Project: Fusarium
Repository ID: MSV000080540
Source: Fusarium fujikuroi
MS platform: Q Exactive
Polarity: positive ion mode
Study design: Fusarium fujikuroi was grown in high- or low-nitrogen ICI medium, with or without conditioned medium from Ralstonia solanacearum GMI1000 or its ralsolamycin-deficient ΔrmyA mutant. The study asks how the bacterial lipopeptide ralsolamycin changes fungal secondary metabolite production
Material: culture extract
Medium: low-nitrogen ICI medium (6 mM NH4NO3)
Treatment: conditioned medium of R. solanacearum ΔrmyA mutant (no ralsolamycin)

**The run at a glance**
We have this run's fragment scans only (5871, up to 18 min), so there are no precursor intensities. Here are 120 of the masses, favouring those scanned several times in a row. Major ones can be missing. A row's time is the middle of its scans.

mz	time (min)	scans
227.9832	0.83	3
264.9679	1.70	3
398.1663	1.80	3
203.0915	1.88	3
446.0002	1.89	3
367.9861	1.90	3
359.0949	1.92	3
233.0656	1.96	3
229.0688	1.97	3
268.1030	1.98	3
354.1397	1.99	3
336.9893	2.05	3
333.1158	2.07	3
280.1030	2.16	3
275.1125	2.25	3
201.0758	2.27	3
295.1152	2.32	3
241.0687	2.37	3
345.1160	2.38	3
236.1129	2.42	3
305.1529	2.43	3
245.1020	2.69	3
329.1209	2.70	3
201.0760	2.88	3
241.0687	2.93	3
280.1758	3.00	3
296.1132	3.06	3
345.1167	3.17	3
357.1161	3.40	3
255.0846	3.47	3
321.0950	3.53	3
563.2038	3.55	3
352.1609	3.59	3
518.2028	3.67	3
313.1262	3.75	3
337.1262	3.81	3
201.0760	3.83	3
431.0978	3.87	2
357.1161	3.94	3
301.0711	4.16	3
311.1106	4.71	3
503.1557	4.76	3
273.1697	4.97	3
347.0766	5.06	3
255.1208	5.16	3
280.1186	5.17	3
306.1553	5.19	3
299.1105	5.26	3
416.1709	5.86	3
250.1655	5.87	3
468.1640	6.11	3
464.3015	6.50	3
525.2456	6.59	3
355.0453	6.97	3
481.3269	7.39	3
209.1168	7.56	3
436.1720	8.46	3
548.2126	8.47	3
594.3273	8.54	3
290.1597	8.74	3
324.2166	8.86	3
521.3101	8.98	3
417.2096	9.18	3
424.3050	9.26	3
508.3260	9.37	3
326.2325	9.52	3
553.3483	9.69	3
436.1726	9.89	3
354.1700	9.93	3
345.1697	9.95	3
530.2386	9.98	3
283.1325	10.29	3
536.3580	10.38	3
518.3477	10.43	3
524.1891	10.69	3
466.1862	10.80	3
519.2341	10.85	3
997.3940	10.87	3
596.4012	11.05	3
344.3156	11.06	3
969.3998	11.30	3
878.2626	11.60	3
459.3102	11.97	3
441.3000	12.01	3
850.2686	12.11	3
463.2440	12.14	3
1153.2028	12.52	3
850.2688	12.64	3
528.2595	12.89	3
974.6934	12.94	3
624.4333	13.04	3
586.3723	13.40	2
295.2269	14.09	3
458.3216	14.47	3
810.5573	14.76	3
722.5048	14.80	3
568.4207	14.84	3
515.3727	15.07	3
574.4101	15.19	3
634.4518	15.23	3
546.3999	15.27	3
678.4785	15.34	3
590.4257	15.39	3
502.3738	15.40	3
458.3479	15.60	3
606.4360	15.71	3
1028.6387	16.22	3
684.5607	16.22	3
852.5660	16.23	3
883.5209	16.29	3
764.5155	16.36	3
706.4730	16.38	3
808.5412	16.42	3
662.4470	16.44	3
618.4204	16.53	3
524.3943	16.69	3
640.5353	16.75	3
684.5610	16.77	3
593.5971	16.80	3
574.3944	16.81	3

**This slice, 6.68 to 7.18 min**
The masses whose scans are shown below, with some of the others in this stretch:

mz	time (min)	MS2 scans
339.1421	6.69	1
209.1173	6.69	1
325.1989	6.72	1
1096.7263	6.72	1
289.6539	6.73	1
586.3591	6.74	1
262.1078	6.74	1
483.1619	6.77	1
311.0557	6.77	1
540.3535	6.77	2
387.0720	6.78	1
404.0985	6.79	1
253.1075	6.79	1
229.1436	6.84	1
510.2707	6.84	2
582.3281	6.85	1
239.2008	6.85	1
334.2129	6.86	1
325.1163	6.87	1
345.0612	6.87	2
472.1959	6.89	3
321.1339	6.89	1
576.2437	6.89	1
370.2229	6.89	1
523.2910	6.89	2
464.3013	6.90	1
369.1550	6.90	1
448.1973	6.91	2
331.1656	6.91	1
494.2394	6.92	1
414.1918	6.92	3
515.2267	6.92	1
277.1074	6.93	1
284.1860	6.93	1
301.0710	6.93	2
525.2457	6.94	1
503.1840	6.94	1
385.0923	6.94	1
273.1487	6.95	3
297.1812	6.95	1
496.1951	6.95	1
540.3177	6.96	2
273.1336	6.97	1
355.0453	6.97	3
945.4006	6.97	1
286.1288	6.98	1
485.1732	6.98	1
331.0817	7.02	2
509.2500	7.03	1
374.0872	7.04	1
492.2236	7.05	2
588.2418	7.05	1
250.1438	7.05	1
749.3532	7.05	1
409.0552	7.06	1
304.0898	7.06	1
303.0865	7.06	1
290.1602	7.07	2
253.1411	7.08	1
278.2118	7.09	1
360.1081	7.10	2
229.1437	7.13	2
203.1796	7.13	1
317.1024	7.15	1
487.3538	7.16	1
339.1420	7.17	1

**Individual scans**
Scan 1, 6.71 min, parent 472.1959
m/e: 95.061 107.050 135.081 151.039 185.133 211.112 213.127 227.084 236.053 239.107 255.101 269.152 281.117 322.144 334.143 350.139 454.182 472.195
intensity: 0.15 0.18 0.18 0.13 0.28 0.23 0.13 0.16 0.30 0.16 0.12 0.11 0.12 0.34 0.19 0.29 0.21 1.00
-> By mass alone: 135.081 C9H11O+, 107.050 C7H7O+, 95.061 C5H7N2+.

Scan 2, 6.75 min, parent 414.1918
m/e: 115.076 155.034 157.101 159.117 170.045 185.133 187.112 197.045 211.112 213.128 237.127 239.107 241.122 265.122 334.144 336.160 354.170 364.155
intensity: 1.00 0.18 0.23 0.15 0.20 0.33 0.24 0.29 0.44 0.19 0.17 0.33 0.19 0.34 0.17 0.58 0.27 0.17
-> Likely calcium adduct ion: CaC17H32N3O6+. Estimated probability 0.58.

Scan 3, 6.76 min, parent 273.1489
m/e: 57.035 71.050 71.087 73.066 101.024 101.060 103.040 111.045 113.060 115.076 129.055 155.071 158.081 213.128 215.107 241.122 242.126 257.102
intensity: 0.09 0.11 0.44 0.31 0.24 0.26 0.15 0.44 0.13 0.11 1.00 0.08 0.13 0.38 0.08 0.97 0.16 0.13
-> The ion is C17H21O3+. Estimated probability 0.93.
Peak formulas, by exact mass: m/z 241.122 C16H17O2+ (CH4O lost) | m/z 215.107 C14H15O2+ (C3H6O lost) | m/z 213.128 C15H17O+ (C2H4O2 lost) | m/z 155.071 C8H11O3+ | m/z 129.055 C6H9O3+ | m/z 115.076 C6H11O2+ | m/z 113.060 C6H9O2+ | m/z 111.045 C6H7O2+ | m/z 103.040 C4H7O3+ | m/z 101.060 C5H9O2+ | m/z 101.024 C4H5O3+ | m/z 73.066 C4H9O+ | m/z 71.087 C5H11+ | m/z 71.050 C4H7O+ | m/z 57.035 C3H5O+

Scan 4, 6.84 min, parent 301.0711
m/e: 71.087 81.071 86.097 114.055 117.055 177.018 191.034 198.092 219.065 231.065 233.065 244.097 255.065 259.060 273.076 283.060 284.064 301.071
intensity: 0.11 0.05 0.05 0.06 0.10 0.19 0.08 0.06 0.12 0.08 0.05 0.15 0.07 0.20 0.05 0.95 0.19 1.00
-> The ion is C16H13O6+. Estimated probability 0.99.
Peak formulas, by exact mass: m/z 301.071 precursor | m/z 283.060 C16H11O5+ (H2O lost) | m/z 273.076 C15H13O5+ (CO lost) | m/z 259.060 C14H11O5+ (C2H2O lost) | m/z 255.065 C15H11O4+ (CH2O2 lost) | m/z 231.065 C13H11O4+ (C3H2O2 lost) | m/z 219.065 C12H11O4+ (C4H2O2 lost) | m/z 191.034 C10H7O4+ | m/z 177.018 C9H5O4+

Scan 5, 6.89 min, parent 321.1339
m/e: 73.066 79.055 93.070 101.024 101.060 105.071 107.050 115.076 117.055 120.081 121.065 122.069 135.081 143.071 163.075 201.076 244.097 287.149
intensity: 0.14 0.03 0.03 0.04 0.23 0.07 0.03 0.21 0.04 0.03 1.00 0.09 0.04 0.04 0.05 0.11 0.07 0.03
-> By mass alone: 121.065 C8H9O+, 115.076 C6H11O2+, 105.071 C8H9+, 101.060 C5H9O2+, 73.066 C4H9O+.

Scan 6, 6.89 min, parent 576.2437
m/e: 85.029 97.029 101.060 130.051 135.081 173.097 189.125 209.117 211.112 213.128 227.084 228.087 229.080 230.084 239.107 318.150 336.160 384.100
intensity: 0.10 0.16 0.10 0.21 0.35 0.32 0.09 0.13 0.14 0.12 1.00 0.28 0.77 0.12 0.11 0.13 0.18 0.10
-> By mass alone: 135.081 C9H11O+, 130.051 C5H8NO3+, 101.060 C5H9O2+, 97.029 C5H5O2+, 85.029 C4H5O2+.

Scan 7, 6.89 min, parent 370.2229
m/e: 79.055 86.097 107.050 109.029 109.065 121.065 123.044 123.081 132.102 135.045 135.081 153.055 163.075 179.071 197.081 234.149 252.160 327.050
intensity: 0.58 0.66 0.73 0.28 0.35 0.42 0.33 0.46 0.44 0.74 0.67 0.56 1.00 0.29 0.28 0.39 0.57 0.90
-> By mass alone: 135.081 C9H11O+, 132.102 C6H14NO2+, 123.081 C8H11O+, 123.044 C7H7O2+, 121.065 C8H9O+, 109.065 C7H9O+, 109.029 C6H5O2+, 107.050 C7H7O+, 86.097 C5H12N+, 79.055 C6H7+. Commonly read as 86.097 (leucine or isoleucine immonium), though other structures fit.

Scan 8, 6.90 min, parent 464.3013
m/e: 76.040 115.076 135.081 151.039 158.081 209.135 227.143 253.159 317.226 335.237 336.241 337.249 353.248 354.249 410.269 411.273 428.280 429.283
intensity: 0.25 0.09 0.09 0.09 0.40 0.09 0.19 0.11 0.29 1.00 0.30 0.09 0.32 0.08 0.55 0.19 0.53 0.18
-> The ion is C26H42NO6+. Estimated probability 0.93. Class: Steroids and steroid derivatives.
Peak formulas, by exact mass: m/z 428.280 C26H38NO4+ (2 H2O lost) | m/z 410.269 C26H36NO3+ (3 H2O lost) | m/z 353.248 C24H33O2+ | m/z 335.237 C24H31O+ | m/z 317.226 C24H29+ | m/z 253.159 C18H21O+ | m/z 227.143 C16H19O+ | m/z 158.081 C7H12NO3+ | m/z 151.039 C8H7O3+ | m/z 135.081 C9H11O+ | m/z 115.076 C6H11O2+ | m/z 76.040 C2H6NO2+

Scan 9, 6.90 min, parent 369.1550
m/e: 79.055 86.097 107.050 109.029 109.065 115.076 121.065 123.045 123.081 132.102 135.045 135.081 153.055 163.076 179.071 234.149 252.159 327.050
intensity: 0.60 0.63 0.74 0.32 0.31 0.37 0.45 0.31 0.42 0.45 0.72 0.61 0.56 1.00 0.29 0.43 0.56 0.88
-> By mass alone: 135.081 C9H11O+, 132.102 C6H14NO2+, 123.081 C8H11O+, 123.045 C7H7O2+, 121.065 C8H9O+, 115.076 C6H11O2+, 109.065 C7H9O+, 109.029 C6H5O2+, 107.050 C7H7O+, 86.097 C5H12N+, 79.055 C6H7+. Commonly read as 86.097 (leucine or isoleucine immonium), though other structures fit.

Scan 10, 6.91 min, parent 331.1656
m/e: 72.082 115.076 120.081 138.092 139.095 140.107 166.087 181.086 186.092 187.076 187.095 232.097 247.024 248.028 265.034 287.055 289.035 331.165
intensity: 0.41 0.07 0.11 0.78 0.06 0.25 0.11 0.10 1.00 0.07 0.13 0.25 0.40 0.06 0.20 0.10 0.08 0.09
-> The ion is C18H23N2O4+. Estimated probability 1.00. Class: Carboxylic acids and derivatives.
Peak formulas, by exact mass: m/z 331.165 precursor | m/z 232.097 C13H14NO3+ (C5H9NO lost) | m/z 187.076 C12H11O2+ | m/z 186.092 C12H12NO+ | m/z 181.086 C10H13O3+ | m/z 166.087 C9H12NO2+ | m/z 140.107 C8H14NO+ | m/z 138.092 C8H12NO+ | m/z 120.081 C8H10N+ | m/z 115.076 C6H11O2+ | m/z 72.082 C4H10N+

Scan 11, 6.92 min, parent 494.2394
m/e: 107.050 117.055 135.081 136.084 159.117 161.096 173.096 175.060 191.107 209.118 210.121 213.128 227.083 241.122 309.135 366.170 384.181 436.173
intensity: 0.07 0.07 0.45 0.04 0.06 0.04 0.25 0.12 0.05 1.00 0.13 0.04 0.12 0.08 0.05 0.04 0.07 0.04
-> By mass alone: 159.117 C12H15+, 135.081 C9H11O+, 117.055 C5H9O3+, 107.050 C7H7O+.

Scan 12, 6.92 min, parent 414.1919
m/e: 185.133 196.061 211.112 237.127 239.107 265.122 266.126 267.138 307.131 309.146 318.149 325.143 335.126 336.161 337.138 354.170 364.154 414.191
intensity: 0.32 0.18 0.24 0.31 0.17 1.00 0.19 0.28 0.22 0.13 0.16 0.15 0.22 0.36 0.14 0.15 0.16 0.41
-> The ion is C23H28NO6+. Estimated probability 1.00.
Peak formulas, by exact mass: m/z 414.191 precursor | m/z 364.154 C22H22NO4+ | m/z 354.170 C21H24NO4+ (C2H4O2 lost) | m/z 336.161 C21H22NO3+ (C2H6O3 lost) | m/z 325.143 C20H21O4+ (C3H7NO2 lost) | m/z 318.149 C21H20NO2+ | m/z 267.138 C18H19O2+ | m/z 265.122 C18H17O2+ | m/z 239.107 C16H15O2+ | m/z 237.127 C17H17O+ | m/z 211.112 C15H15O+ | m/z 196.061 C9H10NO4+ | m/z 185.133 C14H17+
Structure candidates for C23H29NO7 [M+H-H2O]+, most likely first: Fusarin F, CC=C(C=C(C)C=C(C)C=CC=C(C)C(=O)C1(O)C(=O)NC2(CCO)OC21)C(=O)OC, p=10% | other, p=90%

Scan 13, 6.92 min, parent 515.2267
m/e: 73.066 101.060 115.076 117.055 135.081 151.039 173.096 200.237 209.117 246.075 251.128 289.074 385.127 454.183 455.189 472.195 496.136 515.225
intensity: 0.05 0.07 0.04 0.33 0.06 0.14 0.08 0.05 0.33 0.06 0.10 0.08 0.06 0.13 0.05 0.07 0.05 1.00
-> Ion formula probably C26H36NaO9+. Estimated probability 0.72. Class: Benzene and substituted derivatives. Another ion of the same compound would help confirm this.
Peak formulas, by exact mass: m/z 515.225 precursor | m/z 385.127 C19H22NaO7+ | m/z 251.128 C14H19O4+ | m/z 246.075 C10H14O7+• | m/z 209.117 C12H17O3+ | m/z 173.096 C12H13O+ | m/z 151.039 C8H7O3+ | m/z 135.081 C9H11O+ | m/z 117.055 C5H9O3+ | m/z 115.076 C6H11O2+ | m/z 101.060 C5H9O2+ | m/z 73.066 C4H9O+

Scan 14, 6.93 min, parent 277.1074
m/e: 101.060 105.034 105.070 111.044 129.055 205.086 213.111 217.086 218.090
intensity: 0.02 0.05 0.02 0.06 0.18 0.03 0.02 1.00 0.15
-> Precursor loses C2H4O2 to 217.086. Tentative formulas, best first: C15H17O5+, score 0.70. Top candidate: [M+H]+ of C15H16O5. If C15H17O5+: fragment formulas: 217.086 C13H13O3+, 129.055 C6H9O3+, 111.044 C6H7O2+, 105.034 C7H5O+.

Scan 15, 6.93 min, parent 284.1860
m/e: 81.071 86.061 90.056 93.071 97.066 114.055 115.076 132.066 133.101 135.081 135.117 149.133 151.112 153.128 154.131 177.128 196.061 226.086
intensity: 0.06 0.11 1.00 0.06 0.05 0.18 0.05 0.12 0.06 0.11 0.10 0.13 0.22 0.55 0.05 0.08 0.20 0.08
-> The ion is C15H26NO4+. Estimated probability 0.99. Class: Carboxylic acids and derivatives.
Peak formulas, by exact mass: m/z 177.128 C12H17O+ | m/z 153.128 C10H17O+ | m/z 151.112 C10H15O+ | m/z 149.133 C11H17+ | m/z 135.117 C10H15+ | m/z 135.081 C9H11O+ | m/z 133.101 C10H13+ | m/z 132.066 C5H10NO3+ | m/z 115.076 C6H11O2+ | m/z 114.055 C5H8NO2+ | m/z 97.066 C6H9O+ | m/z 93.071 C7H9+ | m/z 90.056 C3H8NO2+ | m/z 86.061 C4H8NO+ | m/z 81.071 C6H9+

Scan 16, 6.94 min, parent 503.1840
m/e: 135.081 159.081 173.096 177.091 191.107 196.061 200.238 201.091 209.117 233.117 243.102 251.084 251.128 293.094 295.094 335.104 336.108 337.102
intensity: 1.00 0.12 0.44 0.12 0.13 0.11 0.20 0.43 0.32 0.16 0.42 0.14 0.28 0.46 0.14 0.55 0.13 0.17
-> By mass alone: 135.081 C9H11O+. Tentative formulas, best first: C25H31N2O7S+, score 0.32.

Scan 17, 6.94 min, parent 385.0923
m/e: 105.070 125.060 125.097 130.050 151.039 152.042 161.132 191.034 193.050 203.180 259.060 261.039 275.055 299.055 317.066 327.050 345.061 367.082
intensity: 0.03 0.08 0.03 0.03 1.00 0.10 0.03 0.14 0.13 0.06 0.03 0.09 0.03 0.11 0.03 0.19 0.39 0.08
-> C20H17O8+; most likely C20H16O8 as [M+H]+. No structure assigned. Estimated probability 0.95. Class: Benzene and substituted derivatives.
Peak formulas, by exact mass: m/z 367.082 C20H15O7+ (H2O lost) | m/z 345.061 C17H13O8+ (C3H4 lost) | m/z 327.050 C17H11O7+ (C3H6O lost) | m/z 299.055 C16H11O6+ (C4H6O2 lost) | m/z 261.039 C13H9O6+ | m/z 193.050 C10H9O4+ | m/z 191.034 C10H7O4+ | m/z 151.039 C8H7O3+ | m/z 125.060 C7H9O2+
Structure candidates for C20H16O8 [M+H]+, most likely first: SEK 15, Cc1cc(O)cc(O)c1C(=O)c1c(O)cc(O)cc1Cc1cc(O)cc(=O)o1, p=18% | other, p=82%

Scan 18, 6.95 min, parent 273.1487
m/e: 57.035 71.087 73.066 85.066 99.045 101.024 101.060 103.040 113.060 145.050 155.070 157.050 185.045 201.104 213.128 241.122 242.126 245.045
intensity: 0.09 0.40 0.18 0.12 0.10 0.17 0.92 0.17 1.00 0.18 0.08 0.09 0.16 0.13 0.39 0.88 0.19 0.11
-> The ion is C17H21O3+. Estimated probability 0.93.
Peak formulas, by exact mass: m/z 241.122 C16H17O2+ (CH4O lost) | m/z 213.128 C15H17O+ (C2H4O2 lost) | m/z 155.070 C8H11O3+ | m/z 113.060 C6H9O2+ | m/z 103.040 C4H7O3+ | m/z 101.060 C5H9O2+ | m/z 101.024 C4H5O3+ | m/z 99.045 C5H7O2+ | m/z 85.066 C5H9O+ | m/z 73.066 C4H9O+ | m/z 71.087 C5H11+ | m/z 57.035 C3H5O+

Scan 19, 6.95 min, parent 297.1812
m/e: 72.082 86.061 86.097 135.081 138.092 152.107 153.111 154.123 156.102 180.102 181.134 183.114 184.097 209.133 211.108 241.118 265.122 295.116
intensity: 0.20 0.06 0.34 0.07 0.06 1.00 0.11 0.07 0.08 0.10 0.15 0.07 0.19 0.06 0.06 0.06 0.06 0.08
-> Ion formula probably C15H25N2O4+. The call may need more than this one scan. Estimated probability 0.70.
Peak formulas, by exact mass: m/z 241.118 C11H17N2O4+ (C4H8 lost) | m/z 211.108 C10H15N2O3+ (C5H10O lost) | m/z 184.097 C9H14NO3+ | m/z 183.114 C9H15N2O2+ | m/z 181.134 C10H17N2O+ | m/z 180.102 C10H14NO2+ | m/z 156.102 C8H14NO2+ | m/z 154.123 C9H16NO+ | m/z 152.107 C9H14NO+ | m/z 138.092 C8H12NO+ | m/z 135.081 C9H11O+ | m/z 86.097 C5H12N+ | m/z 86.061 C4H8NO+ | m/z 72.082 C4H10N+

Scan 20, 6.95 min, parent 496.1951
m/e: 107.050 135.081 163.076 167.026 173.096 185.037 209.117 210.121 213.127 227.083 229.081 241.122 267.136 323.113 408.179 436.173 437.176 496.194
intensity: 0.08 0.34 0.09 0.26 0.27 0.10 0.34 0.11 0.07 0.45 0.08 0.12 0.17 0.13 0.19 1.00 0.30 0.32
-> Likely calcium adduct ion: CaC18H36N2O11+. Estimated probability 0.55.

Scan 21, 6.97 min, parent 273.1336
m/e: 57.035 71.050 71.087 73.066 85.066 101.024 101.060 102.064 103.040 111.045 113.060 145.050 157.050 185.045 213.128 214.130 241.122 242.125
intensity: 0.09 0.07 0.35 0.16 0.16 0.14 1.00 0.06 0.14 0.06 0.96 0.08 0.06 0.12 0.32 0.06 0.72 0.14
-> Ion formula probably C13H21O6+. Another ion of the same compound would help confirm this. Estimated probability 0.72.
Peak formulas, by exact mass: m/z 185.045 C8H9O5+ (C5H12O lost) | m/z 157.050 C7H9O4+ | m/z 145.050 C6H9O4+ | m/z 113.060 C6H9O2+ | m/z 111.045 C6H7O2+ | m/z 103.040 C4H7O3+ | m/z 101.060 C5H9O2+ | m/z 101.024 C4H5O3+ | m/z 85.066 C5H9O+ | m/z 73.066 C4H9O+ | m/z 71.087 C5H11+ | m/z 71.050 C4H7O+ | m/z 57.035 C3H5O+

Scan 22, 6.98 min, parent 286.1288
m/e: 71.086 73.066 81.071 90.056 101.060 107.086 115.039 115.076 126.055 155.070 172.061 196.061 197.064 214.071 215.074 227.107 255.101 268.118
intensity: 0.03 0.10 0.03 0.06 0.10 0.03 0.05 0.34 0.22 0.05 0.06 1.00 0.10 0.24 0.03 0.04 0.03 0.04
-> C13H20NO6+; most likely C13H19NO6 as [M+H]+. No structure assigned. Estimated probability 0.83.
Peak formulas, by exact mass: m/z 268.118 C13H18NO5+ (H2O lost) | m/z 214.071 C9H12NO5+ (C4H8O lost) | m/z 196.061 C9H10NO4+ (C4H10O2 lost) | m/z 172.061 C7H10NO4+ | m/z 155.070 C8H11O3+ | m/z 126.055 C6H8NO2+ | m/z 115.076 C6H11O2+ | m/z 115.039 C5H7O3+ | m/z 101.060 C5H9O2+ | m/z 90.056 C3H8NO2+ | m/z 73.066 C4H9O+

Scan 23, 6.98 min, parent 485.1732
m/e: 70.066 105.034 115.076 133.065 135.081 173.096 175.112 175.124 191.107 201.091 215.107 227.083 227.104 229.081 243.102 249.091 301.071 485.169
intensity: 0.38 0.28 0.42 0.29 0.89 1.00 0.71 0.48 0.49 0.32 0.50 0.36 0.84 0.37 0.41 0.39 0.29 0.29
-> By mass alone: 135.081 C9H11O+, 115.076 C6H11O2+, 70.066 C4H8N+. Commonly read as 70.066 (proline immonium), though other structures fit. Tentative formulas, best first: C25H29N2O6S+, score 0.09.

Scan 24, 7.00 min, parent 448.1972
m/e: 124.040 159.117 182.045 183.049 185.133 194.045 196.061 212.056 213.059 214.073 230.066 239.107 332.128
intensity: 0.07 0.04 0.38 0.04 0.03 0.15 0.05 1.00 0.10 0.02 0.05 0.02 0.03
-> Tentative formulas, best first: C23H30NO8+, score 0.76. If C23H30NO8+: peaks explained: 230.066 C9H12NO6+, 212.056 C9H10NO5+, 196.061 C9H10NO4+, 194.045 C9H8NO4+, 182.045 C8H8NO4+.

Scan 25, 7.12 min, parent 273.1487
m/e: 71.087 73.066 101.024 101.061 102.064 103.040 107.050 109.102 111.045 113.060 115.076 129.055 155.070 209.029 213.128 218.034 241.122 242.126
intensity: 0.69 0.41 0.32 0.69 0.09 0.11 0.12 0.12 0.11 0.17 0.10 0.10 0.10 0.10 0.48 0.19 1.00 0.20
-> The ion is C17H21O3+. Estimated probability 0.93.
Peak formulas, by exact mass: m/z 241.122 C16H17O2+ (CH4O lost) | m/z 213.128 C15H17O+ (C2H4O2 lost) | m/z 155.070 C8H11O3+ | m/z 129.055 C6H9O3+ | m/z 115.076 C6H11O2+ | m/z 113.060 C6H9O2+ | m/z 111.045 C6H7O2+ | m/z 109.102 C8H13+ | m/z 107.050 C7H7O+ | m/z 103.040 C4H7O3+ | m/z 101.061 C5H9O2+ | m/z 101.024 C4H5O3+ | m/z 73.066 C4H9O+ | m/z 71.087 C5H11+

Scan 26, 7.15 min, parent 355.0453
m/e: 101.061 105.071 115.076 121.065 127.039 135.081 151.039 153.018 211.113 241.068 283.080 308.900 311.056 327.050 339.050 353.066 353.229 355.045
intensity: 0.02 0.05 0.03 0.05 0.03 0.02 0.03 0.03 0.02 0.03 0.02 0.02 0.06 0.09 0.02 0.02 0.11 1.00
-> Precursor loses CO2 to 311.056. By mass alone: 135.081 C9H11O+, 127.039 C6H7O3+, 121.065 C8H9O+, 115.076 C6H11O2+, 105.071 C8H9+, 101.061 C5H9O2+.

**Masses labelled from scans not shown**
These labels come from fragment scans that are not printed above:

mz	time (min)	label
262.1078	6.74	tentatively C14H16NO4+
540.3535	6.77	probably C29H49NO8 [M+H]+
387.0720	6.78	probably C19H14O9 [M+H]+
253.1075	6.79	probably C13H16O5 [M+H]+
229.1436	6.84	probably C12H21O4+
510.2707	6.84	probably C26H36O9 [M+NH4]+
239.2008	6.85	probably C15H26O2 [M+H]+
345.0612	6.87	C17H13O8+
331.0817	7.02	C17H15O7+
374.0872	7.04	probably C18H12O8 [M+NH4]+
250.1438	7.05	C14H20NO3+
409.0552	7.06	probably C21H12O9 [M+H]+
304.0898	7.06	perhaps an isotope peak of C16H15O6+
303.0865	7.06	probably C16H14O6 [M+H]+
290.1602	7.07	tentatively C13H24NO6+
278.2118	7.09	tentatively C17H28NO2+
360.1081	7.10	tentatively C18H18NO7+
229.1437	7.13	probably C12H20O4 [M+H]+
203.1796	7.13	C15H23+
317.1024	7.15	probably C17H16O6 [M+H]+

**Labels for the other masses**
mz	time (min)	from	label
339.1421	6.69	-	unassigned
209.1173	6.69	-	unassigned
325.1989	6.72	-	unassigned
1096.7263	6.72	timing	probably [2M+NH4]+ of the molecule that gives 540.3535 (C29H49NO8)
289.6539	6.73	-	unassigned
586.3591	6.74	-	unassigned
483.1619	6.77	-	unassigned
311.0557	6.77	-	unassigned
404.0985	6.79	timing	probably [M+NH4]+ of the molecule that gives 387.0720 (C19H14O9)
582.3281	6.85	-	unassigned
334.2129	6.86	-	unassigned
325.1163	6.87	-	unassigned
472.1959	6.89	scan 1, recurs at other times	unassigned (perhaps background, or a peak's tail)
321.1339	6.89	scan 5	unassigned
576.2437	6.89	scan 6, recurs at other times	unassigned (perhaps background, or a peak's tail)
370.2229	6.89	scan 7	unassigned
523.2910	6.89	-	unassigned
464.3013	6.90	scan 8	C26H42NO6+
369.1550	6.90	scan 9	unassigned
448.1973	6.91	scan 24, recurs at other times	unassigned (perhaps background, or a peak's tail)
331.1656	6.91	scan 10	C18H23N2O4+
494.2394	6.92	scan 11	unassigned
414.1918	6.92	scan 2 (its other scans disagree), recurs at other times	probably a calcium adduct ion (perhaps background, or a peak's tail)
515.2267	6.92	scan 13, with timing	probably [M+Na]+ of the molecule that gives 510.2707 (C26H36O9)
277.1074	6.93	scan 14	unassigned
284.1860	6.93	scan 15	C15H26NO4+
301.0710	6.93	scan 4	C16H13O6+
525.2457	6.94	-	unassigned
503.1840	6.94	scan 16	unassigned
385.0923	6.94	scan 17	probably C20H16O8 [M+H]+
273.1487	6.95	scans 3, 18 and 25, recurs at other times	C17H21O3+ (perhaps background, or a peak's tail)
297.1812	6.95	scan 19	tentatively C15H25N2O4+
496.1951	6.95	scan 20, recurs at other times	probably a calcium adduct ion (perhaps background, or a peak's tail)
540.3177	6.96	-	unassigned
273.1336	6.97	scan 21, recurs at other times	tentatively C13H21O6+ (perhaps background, or a peak's tail)
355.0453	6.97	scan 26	unassigned
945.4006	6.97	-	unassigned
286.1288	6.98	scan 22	probably C13H19NO6 [M+H]+
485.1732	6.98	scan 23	unassigned
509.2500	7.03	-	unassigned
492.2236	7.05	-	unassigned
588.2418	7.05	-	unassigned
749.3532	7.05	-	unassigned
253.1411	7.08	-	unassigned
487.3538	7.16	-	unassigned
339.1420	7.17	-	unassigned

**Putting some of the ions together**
- At 6.77 min, 2 masses probably come from one molecule, C29H49NO8: 540.3535 [M+H]+ and 1096.7263 [2M+NH4]+.
- At 6.78 min, 2 masses probably come from one molecule, C19H14O9: 387.0720 [M+H]+ and 404.0985 [M+NH4]+.
- At 6.84 min, 2 masses probably come from one molecule, C26H36O9: 510.2707 [M+NH4]+ and 515.2267 [M+Na]+.